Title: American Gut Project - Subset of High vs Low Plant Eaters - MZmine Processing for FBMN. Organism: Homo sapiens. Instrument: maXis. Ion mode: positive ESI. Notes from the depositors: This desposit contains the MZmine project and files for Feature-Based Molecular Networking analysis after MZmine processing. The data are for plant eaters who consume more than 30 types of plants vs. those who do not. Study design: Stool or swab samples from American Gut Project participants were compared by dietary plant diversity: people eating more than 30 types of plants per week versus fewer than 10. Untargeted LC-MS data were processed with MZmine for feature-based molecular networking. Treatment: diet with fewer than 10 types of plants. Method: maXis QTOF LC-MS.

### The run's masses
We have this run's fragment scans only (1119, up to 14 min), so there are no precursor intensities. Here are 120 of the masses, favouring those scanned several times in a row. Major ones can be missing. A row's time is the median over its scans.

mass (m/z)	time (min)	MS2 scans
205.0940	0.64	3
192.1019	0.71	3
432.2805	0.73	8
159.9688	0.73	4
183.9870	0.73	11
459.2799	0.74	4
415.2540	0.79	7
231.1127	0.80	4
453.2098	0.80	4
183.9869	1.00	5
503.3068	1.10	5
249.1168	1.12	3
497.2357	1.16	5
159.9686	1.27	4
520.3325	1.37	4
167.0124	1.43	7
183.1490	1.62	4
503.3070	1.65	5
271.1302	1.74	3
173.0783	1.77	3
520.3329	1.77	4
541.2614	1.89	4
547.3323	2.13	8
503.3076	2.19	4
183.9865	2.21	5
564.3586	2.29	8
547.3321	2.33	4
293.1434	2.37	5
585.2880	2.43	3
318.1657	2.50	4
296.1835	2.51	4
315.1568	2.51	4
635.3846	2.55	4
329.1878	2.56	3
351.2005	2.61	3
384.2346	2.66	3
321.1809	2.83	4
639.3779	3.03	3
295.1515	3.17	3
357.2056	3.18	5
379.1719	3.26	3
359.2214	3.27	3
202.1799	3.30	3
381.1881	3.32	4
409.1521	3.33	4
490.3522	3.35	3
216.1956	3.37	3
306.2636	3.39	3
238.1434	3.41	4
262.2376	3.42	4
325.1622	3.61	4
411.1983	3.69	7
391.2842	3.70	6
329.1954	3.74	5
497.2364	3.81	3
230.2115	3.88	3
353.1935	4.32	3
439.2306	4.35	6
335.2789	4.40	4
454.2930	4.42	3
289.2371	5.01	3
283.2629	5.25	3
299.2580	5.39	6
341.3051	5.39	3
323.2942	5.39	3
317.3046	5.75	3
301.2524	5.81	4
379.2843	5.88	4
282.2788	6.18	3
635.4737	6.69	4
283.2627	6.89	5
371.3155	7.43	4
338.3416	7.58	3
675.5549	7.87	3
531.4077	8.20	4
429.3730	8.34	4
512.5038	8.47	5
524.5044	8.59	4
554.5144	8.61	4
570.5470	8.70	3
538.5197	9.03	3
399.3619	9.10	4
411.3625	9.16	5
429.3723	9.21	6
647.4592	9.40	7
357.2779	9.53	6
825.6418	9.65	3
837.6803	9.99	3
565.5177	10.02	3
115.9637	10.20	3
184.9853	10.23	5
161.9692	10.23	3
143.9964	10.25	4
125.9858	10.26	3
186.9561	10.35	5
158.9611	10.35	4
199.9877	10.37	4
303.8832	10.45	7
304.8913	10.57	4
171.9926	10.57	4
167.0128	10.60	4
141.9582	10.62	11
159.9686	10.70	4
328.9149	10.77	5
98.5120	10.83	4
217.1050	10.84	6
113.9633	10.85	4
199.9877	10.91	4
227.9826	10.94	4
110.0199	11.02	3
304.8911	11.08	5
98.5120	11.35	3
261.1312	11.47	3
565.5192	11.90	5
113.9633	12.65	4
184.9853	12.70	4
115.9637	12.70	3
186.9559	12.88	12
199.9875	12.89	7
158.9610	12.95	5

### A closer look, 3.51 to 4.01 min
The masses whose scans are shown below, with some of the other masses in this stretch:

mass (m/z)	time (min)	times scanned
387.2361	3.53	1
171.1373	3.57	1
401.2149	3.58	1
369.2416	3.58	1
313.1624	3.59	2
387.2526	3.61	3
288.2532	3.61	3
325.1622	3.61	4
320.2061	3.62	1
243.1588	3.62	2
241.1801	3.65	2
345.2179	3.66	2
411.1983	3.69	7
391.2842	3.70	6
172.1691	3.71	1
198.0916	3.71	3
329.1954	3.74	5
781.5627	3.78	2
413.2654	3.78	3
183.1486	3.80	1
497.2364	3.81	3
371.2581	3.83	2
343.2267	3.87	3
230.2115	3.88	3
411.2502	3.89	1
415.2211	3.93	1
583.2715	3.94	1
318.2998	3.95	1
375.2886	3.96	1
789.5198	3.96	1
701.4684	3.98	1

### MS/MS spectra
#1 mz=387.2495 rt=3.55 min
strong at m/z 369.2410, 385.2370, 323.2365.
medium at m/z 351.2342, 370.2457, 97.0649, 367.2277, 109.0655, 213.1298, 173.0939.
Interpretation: Fragments with one fitting formula: 97.0649 C6H9O+.

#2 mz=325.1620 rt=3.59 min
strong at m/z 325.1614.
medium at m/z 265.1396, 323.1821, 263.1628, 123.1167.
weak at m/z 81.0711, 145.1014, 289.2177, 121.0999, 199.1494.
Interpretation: Ion formula probably C15H26NaO6+.

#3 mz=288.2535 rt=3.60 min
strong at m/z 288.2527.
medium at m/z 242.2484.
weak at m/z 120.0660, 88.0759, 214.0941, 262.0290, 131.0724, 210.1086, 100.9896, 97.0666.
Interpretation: C16H34NO3+; most likely C16H33NO3 as [M+H]+. No structure assigned.

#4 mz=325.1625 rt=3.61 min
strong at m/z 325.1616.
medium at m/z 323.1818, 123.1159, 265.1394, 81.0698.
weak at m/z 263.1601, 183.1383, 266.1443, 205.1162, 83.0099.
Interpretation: C15H26NaO6+; most likely C15H26O6 as [M+Na]+. No structure assigned.
Annotated peaks:
- 81.0698 C6H9+
- 83.0099 C2H4NaO2+
- 123.1159 C9H15+
- 183.1383 C11H19O2+ (loss of C4H7NaO4)
- 263.1601 C14H24NaO3+ (loss of CH2O3)
- 265.1394 C13H22NaO4+ (loss of C2H4O2)
- 325.1616 precursor
Structure candidates for C15H26O6 [M+Na]+, most likely first:
- 2,2-bis(acetyloxymethyl)heptyl acetate, CCCCCC(COC(C)=O)(COC(C)=O)COC(C)=O (0.08)
- (3,6-diacetyloxy-2,4-dimethylheptyl) acetate, CC(=O)OCC(C)C(OC(C)=O)C(C)CC(C)OC(C)=O (0.08)
- none of these (0.84)

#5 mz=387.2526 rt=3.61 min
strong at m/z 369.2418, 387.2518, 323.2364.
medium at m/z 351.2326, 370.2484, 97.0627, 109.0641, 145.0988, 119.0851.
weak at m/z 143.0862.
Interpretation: Composition C24H35O4+; not identified further. A better scan would help confirm this.
Annotated peaks:
- 109.0641 C7H9O+
- 119.0851 C9H11+
- 143.0862 C11H11+
- 323.2364 C23H31O+ (loss of CH2O2 + H2O)
- 351.2326 C24H31O2+ (loss of 2 H2O)
- 369.2418 C24H33O3+ (loss of H2O)
- 370.2484 C24H34O3+•
- 387.2518 precursor

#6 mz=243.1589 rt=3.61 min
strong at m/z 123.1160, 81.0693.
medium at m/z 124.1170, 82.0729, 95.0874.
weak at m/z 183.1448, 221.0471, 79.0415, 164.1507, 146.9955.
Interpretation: C13H23O4+; most likely C13H22O4 as [M+H]+. No structure assigned. A better scan would help confirm this.
Annotated peaks:
- 81.0693 C6H9+ (loss of C7H14O4)
- 123.1160 C9H15+ (loss of C4H8O4)

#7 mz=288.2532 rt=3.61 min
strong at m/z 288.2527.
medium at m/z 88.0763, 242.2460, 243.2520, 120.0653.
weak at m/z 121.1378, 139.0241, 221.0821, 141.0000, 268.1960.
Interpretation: C16H34NO3+; most likely C16H33NO3 as [M+H]+. No structure assigned.

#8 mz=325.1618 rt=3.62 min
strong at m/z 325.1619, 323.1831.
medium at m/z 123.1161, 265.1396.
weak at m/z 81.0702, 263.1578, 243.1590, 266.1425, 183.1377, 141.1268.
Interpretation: C15H26NaO6+; most likely C15H26O6 as [M+Na]+. No structure assigned.
Annotated peaks:
- 81.0702 C6H9+
- 123.1161 C9H15+
- 141.1268 C9H17O+ (loss of C6H9NaO5)
- 183.1377 C11H19O2+ (loss of C4H7NaO4)
- 243.1590 C13H23O4+ (loss of C2H3NaO2)
- 265.1396 C13H22NaO4+ (loss of C2H4O2)
- 325.1619 precursor
Structure candidates for C15H26O6 [M+Na]+, most likely first:
- 2,2-bis(acetyloxymethyl)heptyl acetate, CCCCCC(COC(C)=O)(COC(C)=O)COC(C)=O (0.08)
- (3,6-diacetyloxy-2,4-dimethylheptyl) acetate, CC(=O)OCC(C)C(OC(C)=O)C(C)CC(C)OC(C)=O (0.08)
- none of these (0.84)

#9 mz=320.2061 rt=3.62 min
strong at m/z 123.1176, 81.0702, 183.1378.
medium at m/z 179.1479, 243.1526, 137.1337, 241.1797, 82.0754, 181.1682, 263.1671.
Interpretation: Appears at about the same time as scan 4, and together they fit one molecule, C15H26O6, as [M+Na]+ there and [M+NH4]+ here. The ion is then C15H30NO6+.

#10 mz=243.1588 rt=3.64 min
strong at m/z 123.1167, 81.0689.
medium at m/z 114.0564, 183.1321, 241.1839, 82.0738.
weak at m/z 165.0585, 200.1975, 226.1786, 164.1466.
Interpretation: C13H23O4+; most likely C13H22O4 as [M+H]+. No structure assigned. A better scan would help confirm this.
Annotated peaks:
- 81.0689 C6H9+ (loss of C7H14O4)
- 123.1167 C9H15+ (loss of C4H8O4)

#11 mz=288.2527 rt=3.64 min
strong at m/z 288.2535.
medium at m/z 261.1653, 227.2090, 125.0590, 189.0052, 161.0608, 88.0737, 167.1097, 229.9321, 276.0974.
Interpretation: Composition C16H34NO3+; not identified further. A better scan would help confirm this. Much of the strong signal is not assigned to this ion.

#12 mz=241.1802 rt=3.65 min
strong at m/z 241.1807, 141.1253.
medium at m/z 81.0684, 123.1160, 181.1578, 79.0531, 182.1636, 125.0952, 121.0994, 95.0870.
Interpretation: Ion formula probably C14H25O3+.

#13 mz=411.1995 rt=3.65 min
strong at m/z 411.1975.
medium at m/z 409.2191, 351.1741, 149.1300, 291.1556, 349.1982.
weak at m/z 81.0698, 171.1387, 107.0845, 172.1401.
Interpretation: Ion formula probably C19H32NaO8+.

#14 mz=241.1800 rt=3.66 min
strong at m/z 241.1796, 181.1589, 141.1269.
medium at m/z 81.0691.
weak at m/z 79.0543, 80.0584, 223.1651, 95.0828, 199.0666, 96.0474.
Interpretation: Composition C14H25O3+; not identified further.
Annotated peaks:
- 79.0543 C6H7+ (loss of C8H18O3)
- 81.0691 C6H9+ (loss of C8H16O3)
- 141.1269 C9H17O+ (loss of C5H8O2)
- 181.1589 C12H21O+ (loss of C2H4O2)
- 241.1796 precursor

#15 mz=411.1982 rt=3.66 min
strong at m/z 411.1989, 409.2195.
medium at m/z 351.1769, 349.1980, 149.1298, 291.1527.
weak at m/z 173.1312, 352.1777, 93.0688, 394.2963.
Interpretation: C19H32NaO8+; most likely C19H32O8 as [M+Na]+. No structure assigned.

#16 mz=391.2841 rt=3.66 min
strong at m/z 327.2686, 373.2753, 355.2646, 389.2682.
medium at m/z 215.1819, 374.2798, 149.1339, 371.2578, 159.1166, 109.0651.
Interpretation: Composition C24H39O4+; not identified further. A better scan would help confirm this.

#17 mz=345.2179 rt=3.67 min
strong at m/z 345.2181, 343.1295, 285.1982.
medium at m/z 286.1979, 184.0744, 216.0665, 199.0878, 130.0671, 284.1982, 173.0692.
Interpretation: Unknown.

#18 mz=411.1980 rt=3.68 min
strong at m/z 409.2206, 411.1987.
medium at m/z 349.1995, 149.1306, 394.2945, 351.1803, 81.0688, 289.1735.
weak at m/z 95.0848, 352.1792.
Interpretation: C19H32NaO8+; most likely C19H32O8 as [M+Na]+. No structure assigned.

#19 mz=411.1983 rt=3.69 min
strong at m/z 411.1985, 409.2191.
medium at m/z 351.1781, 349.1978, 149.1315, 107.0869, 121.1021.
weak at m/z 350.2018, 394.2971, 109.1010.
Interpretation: C19H32NaO8+; most likely C19H32O8 as [M+Na]+. No structure assigned.

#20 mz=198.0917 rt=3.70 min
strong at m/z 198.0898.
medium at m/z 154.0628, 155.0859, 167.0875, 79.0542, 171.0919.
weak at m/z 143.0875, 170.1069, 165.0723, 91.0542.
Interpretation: Ion formula probably C13H12NO+. A better scan would help confirm this.

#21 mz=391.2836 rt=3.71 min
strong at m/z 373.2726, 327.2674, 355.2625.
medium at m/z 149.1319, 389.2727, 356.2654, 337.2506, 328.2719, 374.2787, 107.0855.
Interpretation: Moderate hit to 12-Ketolithocholic acid, CC(CCC(=O)O)C1CCC2C3CCC4CC(O)CCC4(C)C3CC(=O)C12C; C24H38O4 as [M+H]+. The formula is firmer than the structure.
Annotated peaks:
- 107.0855 C8H11+
- 149.1319 C11H17+
- 327.2674 C23H35O+ (loss of CH2O2 + H2O)
- 337.2506 C24H33O+ (loss of 3 H2O)
- 355.2625 C24H35O2+ (loss of 2 H2O)
- 373.2726 C24H37O3+ (loss of H2O)

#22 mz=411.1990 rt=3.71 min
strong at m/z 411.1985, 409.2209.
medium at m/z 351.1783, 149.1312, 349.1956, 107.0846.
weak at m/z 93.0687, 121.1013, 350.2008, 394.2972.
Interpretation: Composition C19H32NaO8+; not identified further. A better scan would help confirm this.
Annotated peaks:
- 93.0687 C7H9+
- 107.0846 C8H11+
- 121.1013 C9H13+
- 149.1312 C11H17+
- 411.1985 precursor

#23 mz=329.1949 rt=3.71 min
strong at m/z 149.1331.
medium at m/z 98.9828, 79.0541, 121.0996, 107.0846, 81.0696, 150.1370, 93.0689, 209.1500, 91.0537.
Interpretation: Ion formula probably C17H29O6+.
Annotated peaks:
- 79.0541 C6H7+
- 81.0696 C6H9+
- 91.0537 C7H7+
- 93.0689 C7H9+
- 107.0846 C8H11+
- 149.1331 C11H17+ (loss of C6H12O6)
Structure candidates for C17H28O6 [M+H]+, most likely first:
- 2-(1-adamantylmethoxy)-6-(hydroxymethyl)oxane-3,4,5-triol, OCC1OC(OCC23CC4CC(CC(C4)C2)C3)C(O)C(O)C1O (0.22)
- none of these (0.78)

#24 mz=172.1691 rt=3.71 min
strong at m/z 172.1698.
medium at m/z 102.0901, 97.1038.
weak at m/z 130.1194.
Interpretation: Ion formula probably C10H22NO+.

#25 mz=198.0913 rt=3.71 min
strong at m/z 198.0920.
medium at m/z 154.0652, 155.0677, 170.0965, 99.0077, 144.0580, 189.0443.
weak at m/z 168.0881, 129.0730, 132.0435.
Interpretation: Ion formula probably C13H12NO+.

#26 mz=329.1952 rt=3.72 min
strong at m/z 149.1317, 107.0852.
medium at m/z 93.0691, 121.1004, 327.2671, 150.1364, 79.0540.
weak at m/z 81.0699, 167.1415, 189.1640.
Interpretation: C17H29O6+; most likely C17H28O6 as [M+H]+. No structure assigned.
Annotated peaks:
- 79.0540 C6H7+
- 81.0699 C6H9+
- 93.0691 C7H9+
- 107.0852 C8H11+
- 121.1004 C9H13+
- 149.1317 C11H17+ (loss of C6H12O6)
- 189.1640 C14H21+ (loss of C3H8O6)

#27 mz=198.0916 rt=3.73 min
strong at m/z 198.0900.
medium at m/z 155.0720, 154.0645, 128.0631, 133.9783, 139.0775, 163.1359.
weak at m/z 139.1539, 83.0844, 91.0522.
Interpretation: Ion formula probably C13H12NO+.

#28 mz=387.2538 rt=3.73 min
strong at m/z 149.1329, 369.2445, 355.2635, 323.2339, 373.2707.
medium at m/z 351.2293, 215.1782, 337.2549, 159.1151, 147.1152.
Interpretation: Tentatively Bufalin, CC12CCC(O)CC1CCC1C2CCC2(C)C(c3ccc(=O)oc3)CCC12O (C24H34O4, [M+H]+).

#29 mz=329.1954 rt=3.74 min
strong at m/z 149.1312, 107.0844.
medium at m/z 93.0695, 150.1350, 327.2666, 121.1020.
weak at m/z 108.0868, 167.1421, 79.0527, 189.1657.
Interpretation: C17H29O6+; most likely C17H28O6 as [M+H]+. No structure assigned. A better scan would help confirm this.
Annotated peaks:
- 93.0695 C7H9+
- 107.0844 C8H11+
- 149.1312 C11H17+ (loss of C6H12O6)
- 167.1421 C11H19O+ (loss of C6H10O5)

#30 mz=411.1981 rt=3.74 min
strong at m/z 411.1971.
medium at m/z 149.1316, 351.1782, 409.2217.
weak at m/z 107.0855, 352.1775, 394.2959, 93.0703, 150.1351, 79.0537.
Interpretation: C19H32NaO8+; most likely C19H32O8 as [M+Na]+. No structure assigned. A better scan would help confirm this.
Annotated peaks:
- 79.0537 C6H7+
- 93.0703 C7H9+
- 107.0855 C8H11+
- 149.1316 C11H17+
- 351.1782 C17H28NaO6+ (loss of C2H4O2)
- 411.1971 precursor

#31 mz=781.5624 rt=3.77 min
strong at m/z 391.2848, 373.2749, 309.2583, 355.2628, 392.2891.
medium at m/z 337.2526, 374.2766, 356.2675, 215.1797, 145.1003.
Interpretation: Appears at about the same time as scan 21, and together they fit one molecule, C24H38O4, as [M+H]+ there and [2M+H]+ here. So this ion is probably C48H77O8+.
Annotated peaks:
- 145.1003 C11H13+
- 215.1797 C16H23+
- 309.2583 C23H33+
- 337.2526 C24H33O+
- 355.2628 C24H35O2+
- 373.2749 C24H37O3+
- 391.2848 C24H39O4+

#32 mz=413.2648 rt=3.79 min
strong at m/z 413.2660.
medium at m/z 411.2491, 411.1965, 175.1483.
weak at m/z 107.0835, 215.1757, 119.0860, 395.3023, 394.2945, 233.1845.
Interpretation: Ion formula probably C24H38NaO4+. A better scan would help confirm this.

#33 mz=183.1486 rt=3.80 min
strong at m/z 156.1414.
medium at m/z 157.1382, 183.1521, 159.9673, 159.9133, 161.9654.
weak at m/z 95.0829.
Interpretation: Ion formula probably C10H19N2O+. A better scan would help confirm this. Much of the strong signal is not assigned to this ion.

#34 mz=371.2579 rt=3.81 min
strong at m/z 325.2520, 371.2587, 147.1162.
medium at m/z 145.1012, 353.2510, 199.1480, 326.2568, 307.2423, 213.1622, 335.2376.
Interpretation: Composition C24H35O3+; not identified further.
Annotated peaks:
- 145.1012 C11H13+
- 147.1162 C11H15+
- 199.1480 C15H19+ (loss of C9H16O3)
- 213.1622 C16H21+ (loss of C8H14O3)
- 307.2423 C23H31+ (loss of CH2O2 + H2O)
- 325.2520 C23H33O+ (loss of CH2O2)
- 335.2376 C24H31O+ (loss of 2 H2O)
- 371.2587 precursor

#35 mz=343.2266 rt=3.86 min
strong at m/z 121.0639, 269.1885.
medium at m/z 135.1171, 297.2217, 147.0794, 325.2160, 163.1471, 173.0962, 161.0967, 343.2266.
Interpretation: C22H31O3+; most likely C22H30O3 as [M+H]+. No structure assigned. Class: Steroids and steroid derivatives.
Annotated peaks:
- 121.0639 C8H9O+
- 135.1171 C10H15+
- 147.0794 C10H11O+ (loss of C12H20O2)
- 161.0967 C11H13O+ (loss of C11H18O2)
- 163.1471 C12H19+ (loss of C10H12O3)
- 173.0962 C12H13O+ (loss of C10H18O2)
- 269.1885 C19H25O+ (loss of C3H6O2)
- 297.2217 C21H29O+ (loss of CH2O2)
- 325.2160 C22H29O2+ (loss of H2O)
- 343.2266 precursor
Structure candidates for C22H30O3 [M+H]+, most likely first:
- 3-oxo-23,24-bisnorchola-1,4-dien-22-oate, CC(C(=O)O)C1CCC2C3CCC4=CC(=O)C=CC4(C)C3CCC12C (0.34)
- none of these (0.66)

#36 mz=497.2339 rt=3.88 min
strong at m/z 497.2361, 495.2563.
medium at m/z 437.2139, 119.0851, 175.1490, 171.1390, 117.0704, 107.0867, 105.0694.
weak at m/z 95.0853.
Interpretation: Precursor loses C2H4O2 to 437.2139. Fragments with one fitting formula: 119.0851 C9H11+, 117.0704 C9H9+, 105.0694 C8H9+, 95.0853 C7H11+.

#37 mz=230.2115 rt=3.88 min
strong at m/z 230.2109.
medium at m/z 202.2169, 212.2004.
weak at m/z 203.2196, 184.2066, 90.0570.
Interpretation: C13H28NO2+; most likely C13H27NO2 as [M+H]+. No structure assigned.
Annotated peaks:
- 184.2066 C12H26N+ (loss of CH2O2)
- 202.2169 C12H28NO+ (loss of CO)
- 212.2004 C13H26NO+ (loss of H2O)
- 230.2109 precursor

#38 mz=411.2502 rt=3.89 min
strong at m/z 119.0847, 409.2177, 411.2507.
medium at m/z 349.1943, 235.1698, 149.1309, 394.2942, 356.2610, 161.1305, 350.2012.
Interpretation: Ion formula probably C24H36NaO4+.

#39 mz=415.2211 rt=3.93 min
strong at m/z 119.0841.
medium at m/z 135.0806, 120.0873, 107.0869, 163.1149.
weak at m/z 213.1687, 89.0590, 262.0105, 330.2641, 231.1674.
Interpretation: Fragments with one fitting formula: 135.0806 C9H11O+, 89.0590 C4H9O2+.

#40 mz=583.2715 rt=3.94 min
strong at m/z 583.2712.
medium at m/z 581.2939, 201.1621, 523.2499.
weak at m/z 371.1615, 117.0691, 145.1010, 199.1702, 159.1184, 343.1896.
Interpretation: Precursor loses C2H4O2 to 523.2499. Fragments with one fitting formula: 145.1010 C11H13+, 117.0691 C9H9+.

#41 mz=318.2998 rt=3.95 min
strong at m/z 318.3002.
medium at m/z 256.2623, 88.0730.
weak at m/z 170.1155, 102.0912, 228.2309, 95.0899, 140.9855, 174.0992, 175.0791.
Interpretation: Ion formula probably C18H40NO3+.

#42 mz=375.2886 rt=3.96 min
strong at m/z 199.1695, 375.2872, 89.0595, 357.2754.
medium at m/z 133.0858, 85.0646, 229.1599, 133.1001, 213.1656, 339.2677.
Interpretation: Composition C24H39O3+; not identified further. Class: Steroids and steroid derivatives.
Annotated peaks:
- 85.0646 C5H9O+
- 133.1001 C10H13+
- 199.1695 C12H23O2+ (loss of C12H16O)
- 339.2677 C24H35O+ (loss of 2 H2O)
- 375.2872 precursor

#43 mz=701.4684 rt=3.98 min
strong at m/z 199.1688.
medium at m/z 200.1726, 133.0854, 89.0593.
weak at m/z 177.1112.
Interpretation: Composition C34H69O14+; not identified further.
Annotated peaks:
- 89.0593 C4H9O2+
- 133.0854 C6H13O3+
- 177.1112 C8H17O4+
- 199.1688 C12H23O2+

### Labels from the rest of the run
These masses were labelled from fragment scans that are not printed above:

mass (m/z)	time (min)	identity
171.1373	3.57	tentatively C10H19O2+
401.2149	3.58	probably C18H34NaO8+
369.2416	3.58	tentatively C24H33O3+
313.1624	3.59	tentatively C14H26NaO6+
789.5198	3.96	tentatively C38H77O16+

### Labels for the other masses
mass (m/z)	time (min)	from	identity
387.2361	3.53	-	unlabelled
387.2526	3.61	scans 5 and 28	tentatively Bufalin, C24H34O4 [M+H]+
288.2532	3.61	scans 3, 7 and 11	probably C16H33NO3 [M+H]+
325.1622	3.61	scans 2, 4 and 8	probably C15H26O6 [M+Na]+
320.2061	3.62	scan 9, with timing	probably [M+NH4]+ of the molecule that gives 325.1622 (C15H26O6)
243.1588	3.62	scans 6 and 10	probably C13H22O4 [M+H]+
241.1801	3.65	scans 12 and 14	tentatively C14H25O3+
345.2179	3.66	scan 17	unlabelled
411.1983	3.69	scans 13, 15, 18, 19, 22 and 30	probably C19H32O8 [M+Na]+
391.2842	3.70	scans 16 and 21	tentatively 12-Ketolithocholic acid or an isomer, C24H38O4 [M+H]+
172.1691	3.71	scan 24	tentatively C10H22NO+
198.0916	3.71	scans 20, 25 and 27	tentatively C13H12NO+
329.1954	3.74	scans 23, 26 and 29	probably C17H28O6 [M+H]+
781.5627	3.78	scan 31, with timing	probably [2M+H]+ of the molecule that gives 391.2842 (tentatively 12-Ketolithocholic acid or an isomer)
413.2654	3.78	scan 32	tentatively C24H38NaO4+
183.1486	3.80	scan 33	tentatively C10H19N2O+ (the spectrum may be mixed)
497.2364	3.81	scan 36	unlabelled
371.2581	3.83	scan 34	C24H35O3+
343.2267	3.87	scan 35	probably C22H30O3 [M+H]+
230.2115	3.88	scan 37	probably C13H27NO2 [M+H]+
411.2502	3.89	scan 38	tentatively C24H36NaO4+
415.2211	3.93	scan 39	unlabelled
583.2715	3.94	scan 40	unlabelled
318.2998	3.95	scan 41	tentatively C18H40NO3+
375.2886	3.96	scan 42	C24H39O3+
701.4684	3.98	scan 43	C34H69O14+

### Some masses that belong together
- At 3.61 min, 2 masses probably come from one molecule, C15H26O6: 325.1622 [M+Na]+ and 320.2061 [M+NH4]+.
- At 3.70 min, 2 masses probably come from one molecule, tentatively 12-Ketolithocholic acid or an isomer (C24H38O4): 391.2842 [M+H]+ and 781.5627 [2M+H]+.